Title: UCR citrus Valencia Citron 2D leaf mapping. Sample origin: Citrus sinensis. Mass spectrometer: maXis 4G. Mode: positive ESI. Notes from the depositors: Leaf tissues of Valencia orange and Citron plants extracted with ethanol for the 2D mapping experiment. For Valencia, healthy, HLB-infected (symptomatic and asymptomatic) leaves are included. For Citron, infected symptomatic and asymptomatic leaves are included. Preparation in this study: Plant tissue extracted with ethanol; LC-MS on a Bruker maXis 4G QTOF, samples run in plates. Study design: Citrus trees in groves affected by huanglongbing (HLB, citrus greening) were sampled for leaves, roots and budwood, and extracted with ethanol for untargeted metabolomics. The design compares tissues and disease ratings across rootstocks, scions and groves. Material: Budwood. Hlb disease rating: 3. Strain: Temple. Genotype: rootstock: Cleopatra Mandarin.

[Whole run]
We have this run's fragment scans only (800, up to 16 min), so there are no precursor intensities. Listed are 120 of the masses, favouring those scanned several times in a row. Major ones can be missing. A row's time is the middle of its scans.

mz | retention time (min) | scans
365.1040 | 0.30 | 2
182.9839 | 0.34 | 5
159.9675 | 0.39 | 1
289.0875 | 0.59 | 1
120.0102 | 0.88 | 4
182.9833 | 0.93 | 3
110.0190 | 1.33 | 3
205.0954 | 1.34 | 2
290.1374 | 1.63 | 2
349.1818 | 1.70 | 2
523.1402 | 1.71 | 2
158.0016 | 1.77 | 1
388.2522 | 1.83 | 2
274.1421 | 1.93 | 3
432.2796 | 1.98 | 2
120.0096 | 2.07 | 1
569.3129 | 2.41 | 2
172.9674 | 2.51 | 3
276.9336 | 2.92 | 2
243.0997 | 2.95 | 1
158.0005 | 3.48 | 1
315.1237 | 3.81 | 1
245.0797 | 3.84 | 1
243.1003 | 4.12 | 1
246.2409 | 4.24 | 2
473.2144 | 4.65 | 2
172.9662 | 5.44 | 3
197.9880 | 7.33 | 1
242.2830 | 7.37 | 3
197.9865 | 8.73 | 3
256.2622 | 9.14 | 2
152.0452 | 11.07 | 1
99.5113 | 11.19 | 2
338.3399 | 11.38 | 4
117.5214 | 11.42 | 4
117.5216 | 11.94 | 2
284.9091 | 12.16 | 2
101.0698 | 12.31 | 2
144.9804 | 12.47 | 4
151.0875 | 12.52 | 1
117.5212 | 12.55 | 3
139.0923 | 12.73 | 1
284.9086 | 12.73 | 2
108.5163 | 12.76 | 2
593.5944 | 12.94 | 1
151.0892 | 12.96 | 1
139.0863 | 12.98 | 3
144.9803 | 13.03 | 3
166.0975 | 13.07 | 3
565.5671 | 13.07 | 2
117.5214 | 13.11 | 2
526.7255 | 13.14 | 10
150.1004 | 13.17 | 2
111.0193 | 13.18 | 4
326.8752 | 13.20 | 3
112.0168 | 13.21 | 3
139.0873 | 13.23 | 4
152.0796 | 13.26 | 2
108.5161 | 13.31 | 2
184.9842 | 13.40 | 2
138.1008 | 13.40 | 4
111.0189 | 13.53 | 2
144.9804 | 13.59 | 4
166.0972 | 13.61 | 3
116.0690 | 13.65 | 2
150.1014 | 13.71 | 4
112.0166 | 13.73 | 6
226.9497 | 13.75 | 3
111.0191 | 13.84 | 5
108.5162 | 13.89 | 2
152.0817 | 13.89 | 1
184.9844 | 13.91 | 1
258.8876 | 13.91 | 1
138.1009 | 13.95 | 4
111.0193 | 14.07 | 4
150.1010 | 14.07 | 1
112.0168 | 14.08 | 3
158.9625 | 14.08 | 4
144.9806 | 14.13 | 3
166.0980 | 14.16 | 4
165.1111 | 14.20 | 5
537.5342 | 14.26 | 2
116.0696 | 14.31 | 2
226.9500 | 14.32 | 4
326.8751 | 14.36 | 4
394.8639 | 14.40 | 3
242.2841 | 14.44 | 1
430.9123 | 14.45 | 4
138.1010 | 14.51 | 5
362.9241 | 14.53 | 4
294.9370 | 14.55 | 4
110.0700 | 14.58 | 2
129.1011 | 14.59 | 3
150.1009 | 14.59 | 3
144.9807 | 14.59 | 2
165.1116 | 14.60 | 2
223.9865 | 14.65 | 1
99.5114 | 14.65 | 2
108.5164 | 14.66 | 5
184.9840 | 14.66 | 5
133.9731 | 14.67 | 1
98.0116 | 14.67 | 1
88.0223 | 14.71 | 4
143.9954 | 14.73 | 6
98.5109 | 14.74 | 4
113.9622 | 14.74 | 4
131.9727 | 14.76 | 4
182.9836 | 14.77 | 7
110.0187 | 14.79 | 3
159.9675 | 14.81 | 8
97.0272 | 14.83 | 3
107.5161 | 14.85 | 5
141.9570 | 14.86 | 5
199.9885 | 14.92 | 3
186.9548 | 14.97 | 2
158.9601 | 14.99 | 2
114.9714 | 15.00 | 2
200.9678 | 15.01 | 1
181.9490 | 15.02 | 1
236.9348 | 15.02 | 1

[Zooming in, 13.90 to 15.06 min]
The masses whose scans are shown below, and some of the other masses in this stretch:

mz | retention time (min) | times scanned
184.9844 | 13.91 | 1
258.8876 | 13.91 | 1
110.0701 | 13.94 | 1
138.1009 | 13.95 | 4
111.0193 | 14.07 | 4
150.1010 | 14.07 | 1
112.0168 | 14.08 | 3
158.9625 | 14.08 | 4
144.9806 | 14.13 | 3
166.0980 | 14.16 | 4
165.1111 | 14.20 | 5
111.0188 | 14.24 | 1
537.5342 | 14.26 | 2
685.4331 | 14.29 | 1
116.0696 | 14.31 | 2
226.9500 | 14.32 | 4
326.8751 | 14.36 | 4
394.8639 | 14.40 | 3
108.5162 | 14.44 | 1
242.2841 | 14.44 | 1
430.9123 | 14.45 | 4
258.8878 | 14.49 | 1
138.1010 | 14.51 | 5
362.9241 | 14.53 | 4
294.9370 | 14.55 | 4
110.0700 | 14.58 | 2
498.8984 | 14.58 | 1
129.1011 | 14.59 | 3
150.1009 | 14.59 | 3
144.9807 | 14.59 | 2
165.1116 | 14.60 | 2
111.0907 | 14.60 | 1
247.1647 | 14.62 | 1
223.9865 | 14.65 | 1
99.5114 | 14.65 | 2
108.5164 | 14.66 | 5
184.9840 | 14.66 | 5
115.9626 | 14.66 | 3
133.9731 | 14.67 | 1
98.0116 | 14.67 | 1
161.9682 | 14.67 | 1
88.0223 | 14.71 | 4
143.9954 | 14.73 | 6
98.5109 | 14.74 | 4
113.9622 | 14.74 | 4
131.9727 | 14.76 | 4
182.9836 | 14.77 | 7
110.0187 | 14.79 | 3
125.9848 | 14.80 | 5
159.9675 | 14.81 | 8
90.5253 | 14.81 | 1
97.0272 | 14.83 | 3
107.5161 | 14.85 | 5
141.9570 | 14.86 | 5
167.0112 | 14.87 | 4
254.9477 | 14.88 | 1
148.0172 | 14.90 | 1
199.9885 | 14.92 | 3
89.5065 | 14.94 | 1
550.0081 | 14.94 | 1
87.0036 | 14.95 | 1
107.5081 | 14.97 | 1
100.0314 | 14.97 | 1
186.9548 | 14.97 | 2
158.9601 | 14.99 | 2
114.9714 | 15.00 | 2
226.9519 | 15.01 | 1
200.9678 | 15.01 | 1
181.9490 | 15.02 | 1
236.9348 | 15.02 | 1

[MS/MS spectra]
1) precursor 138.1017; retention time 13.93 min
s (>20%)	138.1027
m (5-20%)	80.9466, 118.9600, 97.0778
Tentative composition C7H12N3+. A better scan would help confirm this.

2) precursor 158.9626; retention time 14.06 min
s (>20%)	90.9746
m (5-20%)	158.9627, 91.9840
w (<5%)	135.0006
Reads as salt cluster ion. A better scan would help confirm this.

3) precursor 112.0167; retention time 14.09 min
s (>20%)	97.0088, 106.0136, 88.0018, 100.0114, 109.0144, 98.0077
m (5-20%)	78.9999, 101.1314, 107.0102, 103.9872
No confident formula. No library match.

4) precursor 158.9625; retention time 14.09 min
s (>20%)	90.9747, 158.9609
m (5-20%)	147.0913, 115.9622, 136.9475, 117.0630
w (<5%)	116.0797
Reads as salt cluster ion. A better scan would help confirm this.

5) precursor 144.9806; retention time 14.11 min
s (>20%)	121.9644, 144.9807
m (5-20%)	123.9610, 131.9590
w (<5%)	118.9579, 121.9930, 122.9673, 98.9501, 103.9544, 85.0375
Reads as inorganic or metal-containing ion.

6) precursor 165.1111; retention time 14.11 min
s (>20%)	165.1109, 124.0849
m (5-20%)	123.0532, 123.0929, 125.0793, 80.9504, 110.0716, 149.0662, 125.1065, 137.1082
No confident formula. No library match.

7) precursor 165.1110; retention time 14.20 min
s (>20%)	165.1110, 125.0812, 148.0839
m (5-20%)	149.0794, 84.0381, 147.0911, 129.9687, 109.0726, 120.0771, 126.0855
Tentative composition C6H14N4Na+. The call may need more than this one scan.

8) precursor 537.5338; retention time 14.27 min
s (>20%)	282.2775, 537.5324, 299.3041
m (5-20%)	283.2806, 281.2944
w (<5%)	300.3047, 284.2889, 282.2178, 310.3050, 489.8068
Tentatively N-[2-(hexadecanoylamino)ethyl]hexadecanamide, CCCCCCCCCCCCCCCC(=O)NCCNC(=O)CCCCCCCCCCCCCCC or a related isomer (C34H68N2O2, [M+H]+). Likely class: Fatty Acyls.
Assigned peaks: m/z 281.2944 C18H37N2+; m/z 282.2775 C18H36NO+; m/z 299.3041 C18H39N2O+; m/z 537.5324 C34H69N2O2+ precursor

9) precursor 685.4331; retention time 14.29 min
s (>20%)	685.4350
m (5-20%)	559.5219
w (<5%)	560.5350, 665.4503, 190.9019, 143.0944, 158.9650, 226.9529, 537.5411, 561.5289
Tentative composition C42H63NaO4P+. Another ion of the same compound would help confirm this.

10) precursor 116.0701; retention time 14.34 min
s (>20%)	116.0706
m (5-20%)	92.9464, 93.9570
Tentative composition C5H10NO2+. A better scan would help confirm this.

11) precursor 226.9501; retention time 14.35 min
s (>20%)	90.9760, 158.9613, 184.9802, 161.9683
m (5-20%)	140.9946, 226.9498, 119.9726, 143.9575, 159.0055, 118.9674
Reads as salt cluster ion.

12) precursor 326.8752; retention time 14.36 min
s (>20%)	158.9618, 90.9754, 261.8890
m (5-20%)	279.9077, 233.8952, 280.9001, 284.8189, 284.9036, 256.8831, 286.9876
Reads as inorganic or metal-containing ion. A better scan would help confirm this.

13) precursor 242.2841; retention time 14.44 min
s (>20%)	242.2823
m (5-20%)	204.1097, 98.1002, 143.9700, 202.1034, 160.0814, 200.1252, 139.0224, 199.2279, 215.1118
Tentative composition C16H36N+.

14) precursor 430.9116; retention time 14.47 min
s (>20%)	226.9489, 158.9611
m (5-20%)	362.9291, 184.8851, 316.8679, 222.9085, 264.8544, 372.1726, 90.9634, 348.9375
Reads as salt cluster ion. A better scan would help confirm this.

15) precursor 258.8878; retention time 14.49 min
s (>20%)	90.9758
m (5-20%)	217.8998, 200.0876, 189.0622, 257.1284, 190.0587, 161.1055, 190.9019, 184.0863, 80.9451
Probably not a sample metabolite as such: salt cluster ion, CH5O4Cl2Na3K+. A better scan would help confirm this.

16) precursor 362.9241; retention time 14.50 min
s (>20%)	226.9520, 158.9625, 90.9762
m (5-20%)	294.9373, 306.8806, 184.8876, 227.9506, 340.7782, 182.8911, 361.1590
Reads as salt cluster ion.

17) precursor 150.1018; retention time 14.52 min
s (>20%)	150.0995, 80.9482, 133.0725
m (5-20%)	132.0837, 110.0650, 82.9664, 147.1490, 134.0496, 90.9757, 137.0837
No confident formula. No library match.

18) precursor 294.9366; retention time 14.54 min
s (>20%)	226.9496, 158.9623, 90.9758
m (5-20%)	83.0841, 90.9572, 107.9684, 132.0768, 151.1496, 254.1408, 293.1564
Reads as salt cluster ion.

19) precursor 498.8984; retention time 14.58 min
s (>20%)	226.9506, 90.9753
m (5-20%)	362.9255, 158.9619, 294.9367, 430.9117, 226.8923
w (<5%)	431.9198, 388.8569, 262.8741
Reads as salt cluster ion.

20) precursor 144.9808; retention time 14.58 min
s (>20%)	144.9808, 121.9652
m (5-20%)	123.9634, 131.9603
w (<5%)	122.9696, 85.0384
Reads as inorganic or metal-containing ion. A better scan would help confirm this.

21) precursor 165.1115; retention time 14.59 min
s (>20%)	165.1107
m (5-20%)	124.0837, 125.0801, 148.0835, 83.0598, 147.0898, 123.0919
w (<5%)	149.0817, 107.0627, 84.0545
Tentative composition C6H14N4Na+. The call may need more than this one scan.
Assigned peaks: m/z 83.0598 C4H7N2+ (loss of C2H7N2Na); m/z 124.0837 C4H11N3Na+ (loss of C2H3N); m/z 148.0835 C6H11N3Na+ (loss of NH3); m/z 165.1107 C6H14N4Na+ precursor

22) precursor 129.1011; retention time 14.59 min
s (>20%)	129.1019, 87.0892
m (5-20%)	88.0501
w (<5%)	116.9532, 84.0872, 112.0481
Composition C6H13N2O+; not identified further. A better scan would help confirm this.

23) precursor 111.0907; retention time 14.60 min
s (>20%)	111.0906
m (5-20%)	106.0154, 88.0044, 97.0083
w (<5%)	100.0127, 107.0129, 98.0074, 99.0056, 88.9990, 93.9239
Tentative composition C6H11N2+. A better scan would help confirm this.

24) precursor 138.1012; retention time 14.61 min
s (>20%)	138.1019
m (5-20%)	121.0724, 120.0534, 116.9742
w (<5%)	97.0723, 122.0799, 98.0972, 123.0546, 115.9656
Composition C7H12N3+; not identified further. A better scan would help confirm this.

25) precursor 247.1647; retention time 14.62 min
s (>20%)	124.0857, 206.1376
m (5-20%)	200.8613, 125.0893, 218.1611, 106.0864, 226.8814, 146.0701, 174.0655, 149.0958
Tentative composition C12H19N6+. A better scan would help confirm this.
Assigned peaks: m/z 124.0857 C6H10N3+; m/z 146.0701 C8H8N3+

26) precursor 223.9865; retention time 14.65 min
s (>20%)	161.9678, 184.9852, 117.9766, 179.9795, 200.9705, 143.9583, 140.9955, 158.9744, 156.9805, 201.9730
Reads as inorganic or metal-containing ion.

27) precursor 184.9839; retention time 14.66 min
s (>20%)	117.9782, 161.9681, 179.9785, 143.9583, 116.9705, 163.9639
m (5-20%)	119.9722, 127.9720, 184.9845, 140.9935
Reads as inorganic or metal-containing ion.

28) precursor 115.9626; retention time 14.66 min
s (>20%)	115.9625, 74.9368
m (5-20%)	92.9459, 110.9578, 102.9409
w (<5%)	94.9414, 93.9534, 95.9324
Reads as inorganic or metal-containing ion. A better scan would help confirm this.

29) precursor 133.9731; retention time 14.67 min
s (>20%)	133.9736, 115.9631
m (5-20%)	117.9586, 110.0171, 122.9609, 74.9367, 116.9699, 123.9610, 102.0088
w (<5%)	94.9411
Reads as inorganic or metal-containing ion.

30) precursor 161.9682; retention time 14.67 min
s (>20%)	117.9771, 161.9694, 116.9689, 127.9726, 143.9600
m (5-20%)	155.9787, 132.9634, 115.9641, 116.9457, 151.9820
Reads as inorganic or metal-containing ion.

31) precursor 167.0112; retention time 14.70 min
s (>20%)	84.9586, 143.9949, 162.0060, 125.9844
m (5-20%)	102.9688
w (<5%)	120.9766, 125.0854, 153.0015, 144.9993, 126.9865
Reads as inorganic or metal-containing ion.

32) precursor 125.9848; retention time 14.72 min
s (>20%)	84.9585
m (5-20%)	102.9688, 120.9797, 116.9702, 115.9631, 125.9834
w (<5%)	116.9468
Probably not a sample metabolite as such: calcium adduct ion, CaC3H4NO2+.

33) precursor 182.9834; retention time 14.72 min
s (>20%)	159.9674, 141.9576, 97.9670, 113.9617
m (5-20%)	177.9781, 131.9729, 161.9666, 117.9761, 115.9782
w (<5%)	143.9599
Reads as inorganic or metal-containing ion.

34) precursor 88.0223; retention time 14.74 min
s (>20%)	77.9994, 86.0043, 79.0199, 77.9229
Composition C3H6NS+; not identified further. A better scan would help confirm this.

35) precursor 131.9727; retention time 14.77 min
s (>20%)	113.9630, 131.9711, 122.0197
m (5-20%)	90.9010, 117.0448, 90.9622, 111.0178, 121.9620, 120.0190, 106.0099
Probably not a sample metabolite as such: iron adduct ion, FeC2H6NO2+. A better scan would help confirm this.

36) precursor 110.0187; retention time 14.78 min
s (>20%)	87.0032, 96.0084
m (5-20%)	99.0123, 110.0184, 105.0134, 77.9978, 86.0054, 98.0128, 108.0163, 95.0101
Reads as inorganic or metal-containing ion.

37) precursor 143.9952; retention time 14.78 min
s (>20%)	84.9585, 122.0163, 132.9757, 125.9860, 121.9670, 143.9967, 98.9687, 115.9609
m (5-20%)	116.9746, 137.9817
Reads as inorganic or metal-containing ion.

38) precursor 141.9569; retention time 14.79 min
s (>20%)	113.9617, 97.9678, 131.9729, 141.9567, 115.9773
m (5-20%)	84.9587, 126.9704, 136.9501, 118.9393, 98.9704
Reads as inorganic or metal-containing ion.

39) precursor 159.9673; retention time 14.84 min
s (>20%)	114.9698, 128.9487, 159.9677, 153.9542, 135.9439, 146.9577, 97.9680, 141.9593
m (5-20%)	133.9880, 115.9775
Reads as inorganic or metal-containing ion.

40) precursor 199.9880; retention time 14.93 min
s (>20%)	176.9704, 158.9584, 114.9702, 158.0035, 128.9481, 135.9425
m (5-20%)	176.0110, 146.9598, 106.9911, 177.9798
Reads as inorganic or metal-containing ion.

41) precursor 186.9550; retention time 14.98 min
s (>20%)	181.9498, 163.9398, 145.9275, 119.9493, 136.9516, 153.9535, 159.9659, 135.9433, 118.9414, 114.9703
Reads as inorganic or metal-containing ion.

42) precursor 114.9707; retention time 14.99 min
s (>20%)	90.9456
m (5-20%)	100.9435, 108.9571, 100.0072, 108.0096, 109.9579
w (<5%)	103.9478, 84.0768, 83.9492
Reads as inorganic or metal-containing ion.

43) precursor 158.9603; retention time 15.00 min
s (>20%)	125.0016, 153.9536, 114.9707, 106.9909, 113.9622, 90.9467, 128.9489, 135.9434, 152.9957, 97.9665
Reads as inorganic or metal-containing ion.

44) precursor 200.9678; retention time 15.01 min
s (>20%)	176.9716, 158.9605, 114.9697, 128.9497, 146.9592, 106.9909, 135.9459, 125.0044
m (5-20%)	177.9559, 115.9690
Reads as inorganic or metal-containing ion.

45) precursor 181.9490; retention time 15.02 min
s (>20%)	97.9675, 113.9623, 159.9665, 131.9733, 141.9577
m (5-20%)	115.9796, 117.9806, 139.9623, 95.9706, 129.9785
Reads as inorganic or metal-containing ion.

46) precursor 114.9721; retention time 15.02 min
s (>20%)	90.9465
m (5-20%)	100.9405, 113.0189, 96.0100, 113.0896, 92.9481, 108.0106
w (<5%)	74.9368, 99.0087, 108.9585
Reads as inorganic or metal-containing ion.

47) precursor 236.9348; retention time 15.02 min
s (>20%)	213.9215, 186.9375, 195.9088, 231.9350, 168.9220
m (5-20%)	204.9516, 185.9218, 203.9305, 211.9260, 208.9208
Reads as inorganic or metal-containing ion. A better scan would help confirm this.

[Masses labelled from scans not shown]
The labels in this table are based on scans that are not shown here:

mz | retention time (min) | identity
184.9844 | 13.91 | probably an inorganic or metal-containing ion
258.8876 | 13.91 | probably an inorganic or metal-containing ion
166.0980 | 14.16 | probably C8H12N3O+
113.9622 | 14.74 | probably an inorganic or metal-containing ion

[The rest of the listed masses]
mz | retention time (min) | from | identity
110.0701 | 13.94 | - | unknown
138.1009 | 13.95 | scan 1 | tentatively C7H12N3+
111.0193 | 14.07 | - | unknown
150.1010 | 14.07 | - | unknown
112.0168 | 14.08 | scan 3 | unknown
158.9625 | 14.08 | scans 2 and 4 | probably a salt cluster ion
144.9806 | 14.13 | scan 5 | probably an inorganic or metal-containing ion
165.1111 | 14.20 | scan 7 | tentatively C6H14N4Na+
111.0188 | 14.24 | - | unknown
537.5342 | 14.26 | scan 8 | tentatively N-[2-(hexadecanoylamino)ethyl]hexadecanamide or an isomer, C34H68N2O2 [M+H]+, usually a lab contaminant
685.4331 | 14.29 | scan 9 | tentatively C42H63NaO4P+
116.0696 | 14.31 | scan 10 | tentatively C5H10NO2+
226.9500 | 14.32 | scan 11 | probably a salt cluster ion
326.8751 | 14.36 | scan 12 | probably an inorganic or metal-containing ion
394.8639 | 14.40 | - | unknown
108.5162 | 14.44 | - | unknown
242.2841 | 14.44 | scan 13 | tentatively C16H36N+
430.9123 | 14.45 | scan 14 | probably a salt cluster ion
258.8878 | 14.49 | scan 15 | probably a salt cluster ion
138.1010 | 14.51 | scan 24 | probably C7H12N3+
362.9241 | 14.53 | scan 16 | probably a salt cluster ion
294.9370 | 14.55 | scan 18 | probably a salt cluster ion
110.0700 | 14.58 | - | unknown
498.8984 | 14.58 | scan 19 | probably a salt cluster ion
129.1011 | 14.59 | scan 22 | probably C6H13N2O+
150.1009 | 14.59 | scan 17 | unknown
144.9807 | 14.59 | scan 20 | probably an inorganic or metal-containing ion
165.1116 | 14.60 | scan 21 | tentatively C6H14N4Na+
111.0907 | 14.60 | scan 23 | tentatively C6H11N2+
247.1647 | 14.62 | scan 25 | tentatively C12H19N6+
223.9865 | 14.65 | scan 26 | probably an inorganic or metal-containing ion
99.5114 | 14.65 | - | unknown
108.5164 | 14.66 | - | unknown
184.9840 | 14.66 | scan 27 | probably an inorganic or metal-containing ion
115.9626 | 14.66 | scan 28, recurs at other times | probably an inorganic or metal-containing ion (perhaps background, or a peak's tail)
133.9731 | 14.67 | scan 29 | probably an inorganic or metal-containing ion
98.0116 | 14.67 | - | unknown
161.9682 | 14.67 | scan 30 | probably an inorganic or metal-containing ion
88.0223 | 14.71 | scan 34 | probably C3H6NS+
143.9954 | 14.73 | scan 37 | probably an inorganic or metal-containing ion
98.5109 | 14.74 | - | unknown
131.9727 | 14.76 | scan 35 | probably an iron adduct ion
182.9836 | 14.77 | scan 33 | probably an inorganic or metal-containing ion
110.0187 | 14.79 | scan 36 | probably an inorganic or metal-containing ion
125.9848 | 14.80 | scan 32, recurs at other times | probably a calcium adduct ion (perhaps background, or a peak's tail)
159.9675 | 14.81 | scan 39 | probably an inorganic or metal-containing ion
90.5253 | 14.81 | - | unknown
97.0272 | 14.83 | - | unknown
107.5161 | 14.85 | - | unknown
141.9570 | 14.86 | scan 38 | probably an inorganic or metal-containing ion
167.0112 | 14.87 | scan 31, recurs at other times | probably an inorganic or metal-containing ion (perhaps background, or a peak's tail)
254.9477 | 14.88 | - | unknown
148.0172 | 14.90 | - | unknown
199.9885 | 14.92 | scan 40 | probably an inorganic or metal-containing ion
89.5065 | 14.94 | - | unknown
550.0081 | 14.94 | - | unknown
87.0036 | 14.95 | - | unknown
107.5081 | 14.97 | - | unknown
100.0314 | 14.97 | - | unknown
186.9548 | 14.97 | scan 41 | probably an inorganic or metal-containing ion
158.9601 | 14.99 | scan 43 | probably an inorganic or metal-containing ion
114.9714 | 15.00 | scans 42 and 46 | probably an inorganic or metal-containing ion
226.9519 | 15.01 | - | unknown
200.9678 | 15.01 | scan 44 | probably an inorganic or metal-containing ion
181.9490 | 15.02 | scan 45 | probably an inorganic or metal-containing ion
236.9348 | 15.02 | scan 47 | probably an inorganic or metal-containing ion